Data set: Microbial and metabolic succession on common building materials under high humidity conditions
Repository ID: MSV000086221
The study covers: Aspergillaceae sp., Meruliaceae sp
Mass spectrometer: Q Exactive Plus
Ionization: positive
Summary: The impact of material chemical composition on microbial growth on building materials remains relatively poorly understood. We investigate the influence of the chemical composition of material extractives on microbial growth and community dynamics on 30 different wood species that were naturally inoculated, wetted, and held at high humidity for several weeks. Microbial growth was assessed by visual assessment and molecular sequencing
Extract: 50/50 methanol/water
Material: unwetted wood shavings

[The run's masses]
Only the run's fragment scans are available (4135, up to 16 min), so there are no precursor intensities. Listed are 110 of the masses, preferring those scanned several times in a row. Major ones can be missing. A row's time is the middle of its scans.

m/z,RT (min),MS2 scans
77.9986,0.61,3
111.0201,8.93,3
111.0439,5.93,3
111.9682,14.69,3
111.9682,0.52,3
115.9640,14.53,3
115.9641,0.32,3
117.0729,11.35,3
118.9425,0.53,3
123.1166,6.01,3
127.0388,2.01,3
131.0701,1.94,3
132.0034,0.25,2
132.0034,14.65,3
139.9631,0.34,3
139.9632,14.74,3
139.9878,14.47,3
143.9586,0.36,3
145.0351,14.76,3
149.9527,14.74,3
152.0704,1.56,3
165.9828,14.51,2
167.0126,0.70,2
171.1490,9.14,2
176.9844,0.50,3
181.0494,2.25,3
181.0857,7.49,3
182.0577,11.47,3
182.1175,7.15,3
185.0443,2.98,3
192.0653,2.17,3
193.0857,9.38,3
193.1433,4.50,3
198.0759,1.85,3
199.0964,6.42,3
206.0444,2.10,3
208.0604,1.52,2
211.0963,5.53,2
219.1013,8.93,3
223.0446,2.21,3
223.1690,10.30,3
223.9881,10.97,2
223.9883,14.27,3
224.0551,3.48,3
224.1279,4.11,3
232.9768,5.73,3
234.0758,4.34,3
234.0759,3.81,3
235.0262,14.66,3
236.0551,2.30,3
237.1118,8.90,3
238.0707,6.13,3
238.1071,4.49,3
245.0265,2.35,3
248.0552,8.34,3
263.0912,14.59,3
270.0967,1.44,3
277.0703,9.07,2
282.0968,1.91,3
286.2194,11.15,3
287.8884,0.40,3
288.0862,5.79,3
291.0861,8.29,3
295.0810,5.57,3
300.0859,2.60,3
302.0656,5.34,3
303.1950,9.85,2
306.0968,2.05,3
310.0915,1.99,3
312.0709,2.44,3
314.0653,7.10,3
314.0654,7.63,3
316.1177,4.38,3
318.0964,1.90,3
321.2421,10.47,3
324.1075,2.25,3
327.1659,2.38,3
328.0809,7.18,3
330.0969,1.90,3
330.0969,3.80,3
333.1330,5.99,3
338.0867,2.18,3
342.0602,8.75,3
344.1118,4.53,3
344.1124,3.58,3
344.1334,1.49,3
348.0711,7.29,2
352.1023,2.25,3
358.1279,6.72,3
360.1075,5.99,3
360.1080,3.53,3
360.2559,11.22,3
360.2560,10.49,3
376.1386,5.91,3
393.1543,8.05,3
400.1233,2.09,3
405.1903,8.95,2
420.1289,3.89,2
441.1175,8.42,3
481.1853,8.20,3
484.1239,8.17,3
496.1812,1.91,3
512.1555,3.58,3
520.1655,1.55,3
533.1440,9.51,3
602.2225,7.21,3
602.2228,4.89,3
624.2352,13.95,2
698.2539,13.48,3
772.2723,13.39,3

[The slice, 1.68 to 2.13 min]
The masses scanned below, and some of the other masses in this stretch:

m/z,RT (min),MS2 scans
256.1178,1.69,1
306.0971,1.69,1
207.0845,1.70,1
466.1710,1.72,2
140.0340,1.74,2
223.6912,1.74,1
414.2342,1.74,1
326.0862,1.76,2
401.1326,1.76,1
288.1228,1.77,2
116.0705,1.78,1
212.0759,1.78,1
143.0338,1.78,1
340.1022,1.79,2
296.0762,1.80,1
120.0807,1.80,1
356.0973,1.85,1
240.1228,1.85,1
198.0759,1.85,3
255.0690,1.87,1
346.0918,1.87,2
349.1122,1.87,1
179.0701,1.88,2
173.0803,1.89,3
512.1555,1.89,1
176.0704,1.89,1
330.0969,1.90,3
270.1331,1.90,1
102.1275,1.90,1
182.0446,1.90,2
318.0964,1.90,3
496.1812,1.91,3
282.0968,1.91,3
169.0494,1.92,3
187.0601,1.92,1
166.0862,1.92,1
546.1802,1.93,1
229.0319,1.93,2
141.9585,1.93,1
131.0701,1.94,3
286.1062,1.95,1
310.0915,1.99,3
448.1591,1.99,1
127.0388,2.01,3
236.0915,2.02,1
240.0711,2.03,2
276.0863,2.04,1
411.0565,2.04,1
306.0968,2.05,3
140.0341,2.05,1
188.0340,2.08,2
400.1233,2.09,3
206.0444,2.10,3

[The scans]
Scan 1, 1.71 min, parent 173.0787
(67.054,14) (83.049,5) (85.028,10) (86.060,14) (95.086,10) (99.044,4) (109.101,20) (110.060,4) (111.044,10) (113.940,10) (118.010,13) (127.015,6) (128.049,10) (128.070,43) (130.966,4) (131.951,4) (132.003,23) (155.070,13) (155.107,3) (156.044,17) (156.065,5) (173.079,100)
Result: Ion formula probably C6H14NaO4+. The call may need more than this one scan. Some main peaks are unassigned, so the spectrum may be mixed.

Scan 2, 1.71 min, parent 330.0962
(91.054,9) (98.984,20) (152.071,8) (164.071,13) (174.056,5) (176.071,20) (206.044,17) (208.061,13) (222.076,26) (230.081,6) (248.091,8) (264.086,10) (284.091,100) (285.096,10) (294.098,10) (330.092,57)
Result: Reads as metal adduct ion.

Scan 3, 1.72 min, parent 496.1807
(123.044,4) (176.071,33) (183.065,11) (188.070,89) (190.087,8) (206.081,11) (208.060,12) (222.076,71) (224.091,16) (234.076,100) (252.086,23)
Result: Ion formula probably C23H30NO11+.
Annotated peaks: 123.044 C7H7O2+; 176.071 C10H10NO2+; 183.065 C9H11O4+; 188.070 C11H10NO2+; 190.087 C11H12NO2+; 206.081 C11H12NO3+; 208.060 C10H10NO4+; 222.076 C11H12NO4+; 224.091 C11H14NO4+; 234.076 C12H12NO4+; 252.086 C12H14NO5+

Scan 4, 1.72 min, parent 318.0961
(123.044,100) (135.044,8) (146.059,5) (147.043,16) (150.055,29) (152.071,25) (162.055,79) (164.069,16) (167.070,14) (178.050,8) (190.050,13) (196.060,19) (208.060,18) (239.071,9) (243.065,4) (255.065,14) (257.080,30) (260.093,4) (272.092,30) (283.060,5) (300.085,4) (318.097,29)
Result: Ion C16H16NO6+, likely [M+H]+ of C16H15NO6; structure open.
Annotated peaks: 123.044 C7H7O2+; 135.044 C8H7O2+; 146.059 C9H8NO+; 147.043 C9H7O2+; 150.055 C8H8NO2+; 152.071 C8H10NO2+; 162.055 C9H8NO2+; 167.070 C9H11O3+; 178.050 C9H8NO3+; 190.050 C10H8NO3+; 196.060 C9H10NO4+; 208.060 C10H10NO4+; 239.071 C15H11O3+ (CH5NO3 lost); 243.065 C14H11O4+ (C2H5NO2 lost); 255.065 C15H11O4+ (CH5NO2 lost); 257.080 C15H13O4+ (CH3NO2 lost); 272.092 C15H14NO4+ (CH2O2 lost); 283.060 C16H11O5+ (H2O + NH3 lost); 318.097 C16H16NO6+ (precursor)
Chance of each structure for C16H15NO6 [M+H]+: 0.26 O=C(O)C1Cc2cc(O)c(O)cc2C(c2ccc(O)c(O)c2)N1; 0.74 something else

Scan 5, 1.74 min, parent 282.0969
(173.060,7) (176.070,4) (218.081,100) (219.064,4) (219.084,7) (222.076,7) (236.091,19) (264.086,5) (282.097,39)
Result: Ion C13H16NO6+, likely [M+H]+ of C13H15NO6; structure open. Class: Carboxylic acids and derivatives.
Annotated peaks: 173.060 C11H9O2+; 176.070 C10H10NO2+; 218.081 C12H12NO3+ (CH2O2 + H2O lost); 219.064 C12H11O4+ (CH5NO2 lost); 222.076 C11H12NO4+ (C2H4O2 lost); 236.091 C12H14NO4+ (CH2O2 lost); 264.086 C13H14NO5+ (H2O lost); 282.097 C13H16NO6+ (precursor)

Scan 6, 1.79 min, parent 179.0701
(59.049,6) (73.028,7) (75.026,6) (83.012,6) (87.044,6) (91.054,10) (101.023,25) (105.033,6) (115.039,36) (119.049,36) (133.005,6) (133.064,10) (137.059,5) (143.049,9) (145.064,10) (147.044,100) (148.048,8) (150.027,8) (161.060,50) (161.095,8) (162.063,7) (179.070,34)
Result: The ion is C10H11O3+.
Annotated peaks: 59.049 C3H7O+; 73.028 C3H5O2+; 83.012 C4H3O2+ (C6H8O lost); 87.044 C4H7O2+ (C6H4O lost); 91.054 C7H7+ (C3H4O3 lost); 101.023 C4H5O3+ (C6H6 lost); 105.033 C7H5O+ (C3H6O2 lost); 115.039 C5H7O3+ (C5H4 lost); 119.049 C8H7O+ (C2H4O2 lost); 133.064 C9H9O+ (CH2O2 lost); 137.059 C8H9O2+ (C2H2O lost); 143.049 C10H7O+ (2 H2O lost); 147.044 C9H7O2+ (CH4O lost); 161.060 C10H9O2+ (H2O lost); 179.070 C10H11O3+ (precursor)

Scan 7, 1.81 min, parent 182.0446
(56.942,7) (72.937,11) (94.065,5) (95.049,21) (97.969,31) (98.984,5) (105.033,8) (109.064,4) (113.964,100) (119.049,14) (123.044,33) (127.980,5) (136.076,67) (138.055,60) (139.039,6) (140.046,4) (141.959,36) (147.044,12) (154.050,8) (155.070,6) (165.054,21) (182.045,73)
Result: Ion formula probably C8H8NO4+. The call may need more than this one scan. Some main peaks are unassigned, so the spectrum may be mixed.

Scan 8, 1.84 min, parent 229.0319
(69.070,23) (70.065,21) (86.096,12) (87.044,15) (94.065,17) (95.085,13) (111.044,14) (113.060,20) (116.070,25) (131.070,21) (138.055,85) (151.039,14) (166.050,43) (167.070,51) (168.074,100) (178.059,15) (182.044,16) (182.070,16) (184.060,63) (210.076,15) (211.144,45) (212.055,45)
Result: Small ions: 87.044 C4H7O2+.

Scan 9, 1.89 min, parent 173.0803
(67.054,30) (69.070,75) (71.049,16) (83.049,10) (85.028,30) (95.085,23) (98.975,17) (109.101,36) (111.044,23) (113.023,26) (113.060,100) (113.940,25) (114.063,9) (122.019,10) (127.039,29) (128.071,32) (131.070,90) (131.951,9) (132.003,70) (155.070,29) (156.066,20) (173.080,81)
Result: The ion is C8H13O4+. May be an in-source fragment.
Annotated peaks: 67.054 C5H7+; 69.070 C5H9+; 71.049 C4H7O+; 83.049 C5H7O+ (C3H6O3 lost); 85.028 C4H5O2+ (C4H8O2 lost); 95.085 C7H11+ (CH2O4 lost); 111.044 C6H7O2+ (C2H6O2 lost); 113.023 C5H5O3+ (C3H8O lost); 113.060 C6H9O2+ (C2H4O2 lost); 127.039 C6H7O3+ (C2H6O lost); 131.070 C6H11O3+ (C2H2O lost); 155.070 C8H11O3+ (H2O lost); 173.080 C8H13O4+ (precursor)

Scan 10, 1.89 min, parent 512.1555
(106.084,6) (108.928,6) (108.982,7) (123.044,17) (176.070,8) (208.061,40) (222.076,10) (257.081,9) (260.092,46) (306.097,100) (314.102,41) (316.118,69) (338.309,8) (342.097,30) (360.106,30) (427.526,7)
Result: Ranked ion formulas (unconfirmed): C26H26NO10+ 0.69. If C26H26NO10+: fragments: 360.106 C18H18NO7+, 342.097 C18H16NO6+, 316.118 C17H18NO5+, 314.102 C17H16NO5+, 306.097 C15H16NO6+, 260.092 C14H14NO4+, 257.081 C15H13O4+, 222.076 C11H12NO4+, 208.061 C10H10NO4+, 176.070 C10H10NO2+, 123.044 C7H7O2+.

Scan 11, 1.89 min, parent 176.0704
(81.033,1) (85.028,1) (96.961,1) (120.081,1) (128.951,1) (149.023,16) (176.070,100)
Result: Ion formula probably C10H10NO2+.

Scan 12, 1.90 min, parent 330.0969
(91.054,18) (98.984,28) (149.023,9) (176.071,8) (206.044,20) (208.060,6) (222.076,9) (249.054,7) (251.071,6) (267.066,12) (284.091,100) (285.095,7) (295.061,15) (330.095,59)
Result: The ion is C17H16NO6+.
Annotated peaks: 91.054 C7H7+; 149.023 C8H5O3+; 176.071 C10H10NO2+; 206.044 C10H8NO4+; 208.060 C10H10NO4+; 222.076 C11H12NO4+; 249.054 C16H9O3+; 251.071 C16H11O3+ (CH5NO3 lost); 267.066 C16H11O4+ (CH5NO2 lost); 284.091 C16H14NO4+ (CH2O2 lost); 295.061 C17H11O5+ (H2O + NH3 lost); 330.095 C17H16NO6+ (precursor)

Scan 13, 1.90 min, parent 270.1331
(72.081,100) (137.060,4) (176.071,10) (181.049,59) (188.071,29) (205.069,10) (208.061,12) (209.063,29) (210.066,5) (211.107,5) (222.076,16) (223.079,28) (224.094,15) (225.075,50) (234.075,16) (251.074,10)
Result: Ion C13H20NO5+, likely [M+H]+ of C13H19NO5; structure open. Class: Benzene and substituted derivatives.
Annotated peaks: 72.081 C4H10N+; 137.060 C8H9O2+; 176.071 C10H10NO2+; 181.049 C9H9O4+ (C4H11NO lost); 188.071 C11H10NO2+; 208.061 C10H10NO4+; 222.076 C11H12NO4+; 225.075 C11H13O5+ (C2H7N lost)
Chance of each structure for C13H19NO5 [M+H]+: 0.11 2-(dimethylamino)ethyl 4-hydroxy-3,5-dimethoxybenzoate, COc1cc(C(=O)OCCN(C)C)cc(OC)c1O; 0.04 COc1cc(C(=O)OC(C)N(C)C)cc(OC)c1O (in silico); 0.85 something else

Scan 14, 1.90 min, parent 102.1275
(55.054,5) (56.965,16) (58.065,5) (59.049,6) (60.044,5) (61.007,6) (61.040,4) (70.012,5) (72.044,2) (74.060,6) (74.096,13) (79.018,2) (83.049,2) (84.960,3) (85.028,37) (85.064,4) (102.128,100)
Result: Ion formula probably C6H16N+.

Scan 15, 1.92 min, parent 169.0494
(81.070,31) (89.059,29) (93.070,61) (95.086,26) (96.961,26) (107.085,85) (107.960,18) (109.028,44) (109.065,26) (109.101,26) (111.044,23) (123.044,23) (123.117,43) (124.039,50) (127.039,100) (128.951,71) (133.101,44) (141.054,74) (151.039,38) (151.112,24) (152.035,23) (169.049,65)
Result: Ion C8H9O4+, likely [M+H]+ of C8H8O4; structure open.

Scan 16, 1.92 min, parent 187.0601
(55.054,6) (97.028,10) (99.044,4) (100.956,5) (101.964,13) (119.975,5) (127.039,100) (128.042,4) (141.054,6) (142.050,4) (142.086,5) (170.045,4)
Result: Ion C8H11O5+, likely [M+H]+ of C8H10O5; structure open.
Annotated peaks: 55.054 C4H7+; 97.028 C5H5O2+ (C3H6O3 lost); 99.044 C5H7O2+ (C3H4O3 lost); 127.039 C6H7O3+ (C2H4O2 lost); 141.054 C7H9O3+ (CH2O2 lost)

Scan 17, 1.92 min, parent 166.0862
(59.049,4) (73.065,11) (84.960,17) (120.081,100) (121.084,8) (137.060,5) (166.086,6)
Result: The ion is C9H12NO2+.
Annotated peaks: 59.049 C3H7O+; 73.065 C4H9O+ (C5H3NO lost); 120.081 C8H10N+ (CH2O2 lost); 137.060 C8H9O2+ (CH3N lost); 166.086 C9H12NO2+ (precursor)

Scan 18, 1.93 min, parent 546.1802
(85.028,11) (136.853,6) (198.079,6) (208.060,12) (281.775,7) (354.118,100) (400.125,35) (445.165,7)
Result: Small ions: 85.028 C4H5O2+.

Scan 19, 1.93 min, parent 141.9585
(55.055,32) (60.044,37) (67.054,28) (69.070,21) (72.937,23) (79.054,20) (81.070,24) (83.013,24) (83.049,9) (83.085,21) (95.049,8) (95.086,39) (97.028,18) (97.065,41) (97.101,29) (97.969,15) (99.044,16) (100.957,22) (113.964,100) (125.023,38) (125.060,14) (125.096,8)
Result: Probably not a sample metabolite as such: iron adduct ion, FeC3H4NO2+.

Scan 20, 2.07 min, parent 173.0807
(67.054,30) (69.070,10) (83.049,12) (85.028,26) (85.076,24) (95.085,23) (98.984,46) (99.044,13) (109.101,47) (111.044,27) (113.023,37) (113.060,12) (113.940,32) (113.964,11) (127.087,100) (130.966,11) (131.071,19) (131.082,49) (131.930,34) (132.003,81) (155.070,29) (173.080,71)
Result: Ion formula probably C8H13O4+. May be an in-source fragment. Some main peaks are unassigned, so the spectrum may be mixed.

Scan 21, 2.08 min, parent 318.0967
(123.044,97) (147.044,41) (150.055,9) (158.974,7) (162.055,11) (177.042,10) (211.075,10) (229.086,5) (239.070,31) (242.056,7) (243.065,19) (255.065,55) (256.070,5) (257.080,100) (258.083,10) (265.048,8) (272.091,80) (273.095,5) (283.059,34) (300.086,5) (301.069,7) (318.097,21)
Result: Tentatively O=C(O)C1Cc2cc(O)c(O)cc2C(c2ccc(O)c(O)c2)N1 or a related isomer (C16H15NO6, [M+H]+).
Annotated peaks: 123.044 C7H7O2+; 147.044 C9H7O2+; 150.055 C8H8NO2+; 162.055 C9H8NO2+; 211.075 C14H11O2+; 229.086 C14H13O3+ (C2H3NO3 lost); 239.070 C15H11O3+ (CH5NO3 lost); 243.065 C14H11O4+ (C2H5NO2 lost); 255.065 C15H11O4+ (CH5NO2 lost); 257.080 C15H13O4+ (CH3NO2 lost); 265.048 C16H9O4+ (2 H2O + NH3 lost); 272.091 C15H14NO4+ (CH2O2 lost); 283.059 C16H11O5+ (H2O + NH3 lost); 300.086 C16H14NO5+ (H2O lost); 301.069 C16H13O6+ (NH3 lost); 318.097 C16H16NO6+ (precursor)
Chance of each structure for C16H15NO6 [M+H]+: 0.26 O=C(O)C1Cc2cc(O)c(O)cc2C(c2ccc(O)c(O)c2)N1; 0.74 something else

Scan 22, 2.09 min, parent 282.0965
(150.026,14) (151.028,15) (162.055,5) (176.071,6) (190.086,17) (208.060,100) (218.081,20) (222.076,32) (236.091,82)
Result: Ion C13H16NO6+, likely [M+H]+ of C13H15NO6; structure open. Class: Carboxylic acids and derivatives.
Annotated peaks: 162.055 C9H8NO2+; 176.071 C10H10NO2+; 190.086 C11H12NO2+ (C2H4O4 lost); 208.060 C10H10NO4+ (C3H6O2 lost); 218.081 C12H12NO3+ (CH2O2 + H2O lost); 222.076 C11H12NO4+ (C2H4O2 lost); 236.091 C12H14NO4+ (CH2O2 lost)

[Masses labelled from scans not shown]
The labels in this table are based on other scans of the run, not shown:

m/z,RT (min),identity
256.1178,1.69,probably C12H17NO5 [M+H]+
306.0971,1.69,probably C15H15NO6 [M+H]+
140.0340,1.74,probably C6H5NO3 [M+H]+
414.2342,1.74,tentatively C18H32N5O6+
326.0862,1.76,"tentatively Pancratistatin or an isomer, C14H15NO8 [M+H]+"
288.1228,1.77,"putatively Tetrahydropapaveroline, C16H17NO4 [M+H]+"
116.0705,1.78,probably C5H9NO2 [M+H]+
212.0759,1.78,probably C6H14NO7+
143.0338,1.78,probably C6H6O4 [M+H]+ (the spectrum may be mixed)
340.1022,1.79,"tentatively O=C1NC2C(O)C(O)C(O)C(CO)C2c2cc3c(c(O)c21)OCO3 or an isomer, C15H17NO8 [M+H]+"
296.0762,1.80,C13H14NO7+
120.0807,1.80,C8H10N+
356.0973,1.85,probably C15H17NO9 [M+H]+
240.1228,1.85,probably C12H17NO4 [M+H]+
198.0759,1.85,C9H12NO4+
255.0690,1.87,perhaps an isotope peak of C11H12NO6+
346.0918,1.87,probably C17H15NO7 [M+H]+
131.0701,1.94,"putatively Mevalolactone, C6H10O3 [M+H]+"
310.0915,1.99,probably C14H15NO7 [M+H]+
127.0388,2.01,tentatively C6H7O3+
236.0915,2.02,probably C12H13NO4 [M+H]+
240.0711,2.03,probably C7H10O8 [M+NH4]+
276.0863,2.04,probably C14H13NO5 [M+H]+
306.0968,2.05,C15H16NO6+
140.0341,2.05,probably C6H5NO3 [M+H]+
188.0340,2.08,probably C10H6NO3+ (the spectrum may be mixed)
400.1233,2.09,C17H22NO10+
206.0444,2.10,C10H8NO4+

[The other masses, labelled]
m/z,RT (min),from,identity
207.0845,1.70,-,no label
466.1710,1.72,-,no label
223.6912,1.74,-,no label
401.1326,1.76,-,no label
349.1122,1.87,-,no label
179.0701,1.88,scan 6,C10H11O3+
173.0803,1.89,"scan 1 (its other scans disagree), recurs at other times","tentatively C6H14NaO4+ (the spectrum may be mixed) (perhaps background, or a peak's tail)"
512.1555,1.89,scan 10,no label
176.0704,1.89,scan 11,tentatively C10H10NO2+
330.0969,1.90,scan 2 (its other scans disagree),probably a metal adduct ion
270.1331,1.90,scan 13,probably C13H19NO5 [M+H]+
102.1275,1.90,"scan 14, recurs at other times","tentatively C6H16N+ (perhaps background, or a peak's tail)"
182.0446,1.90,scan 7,tentatively C8H8NO4+ (the spectrum may be mixed)
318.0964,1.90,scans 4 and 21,"tentatively O=C(O)C1Cc2cc(O)c(O)cc2C(c2ccc(O)c(O)c2)N1 or an isomer, C16H15NO6 [M+H]+"
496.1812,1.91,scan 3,tentatively C23H30NO11+
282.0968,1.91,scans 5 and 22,probably C13H15NO6 [M+H]+
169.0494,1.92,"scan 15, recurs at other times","probably C8H8O4 [M+H]+ (perhaps background, or a peak's tail)"
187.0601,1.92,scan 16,probably C8H10O5 [M+H]+
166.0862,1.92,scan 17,C9H12NO2+
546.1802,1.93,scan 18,no label
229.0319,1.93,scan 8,no label
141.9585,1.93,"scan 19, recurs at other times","probably an iron adduct ion (perhaps background, or a peak's tail)"
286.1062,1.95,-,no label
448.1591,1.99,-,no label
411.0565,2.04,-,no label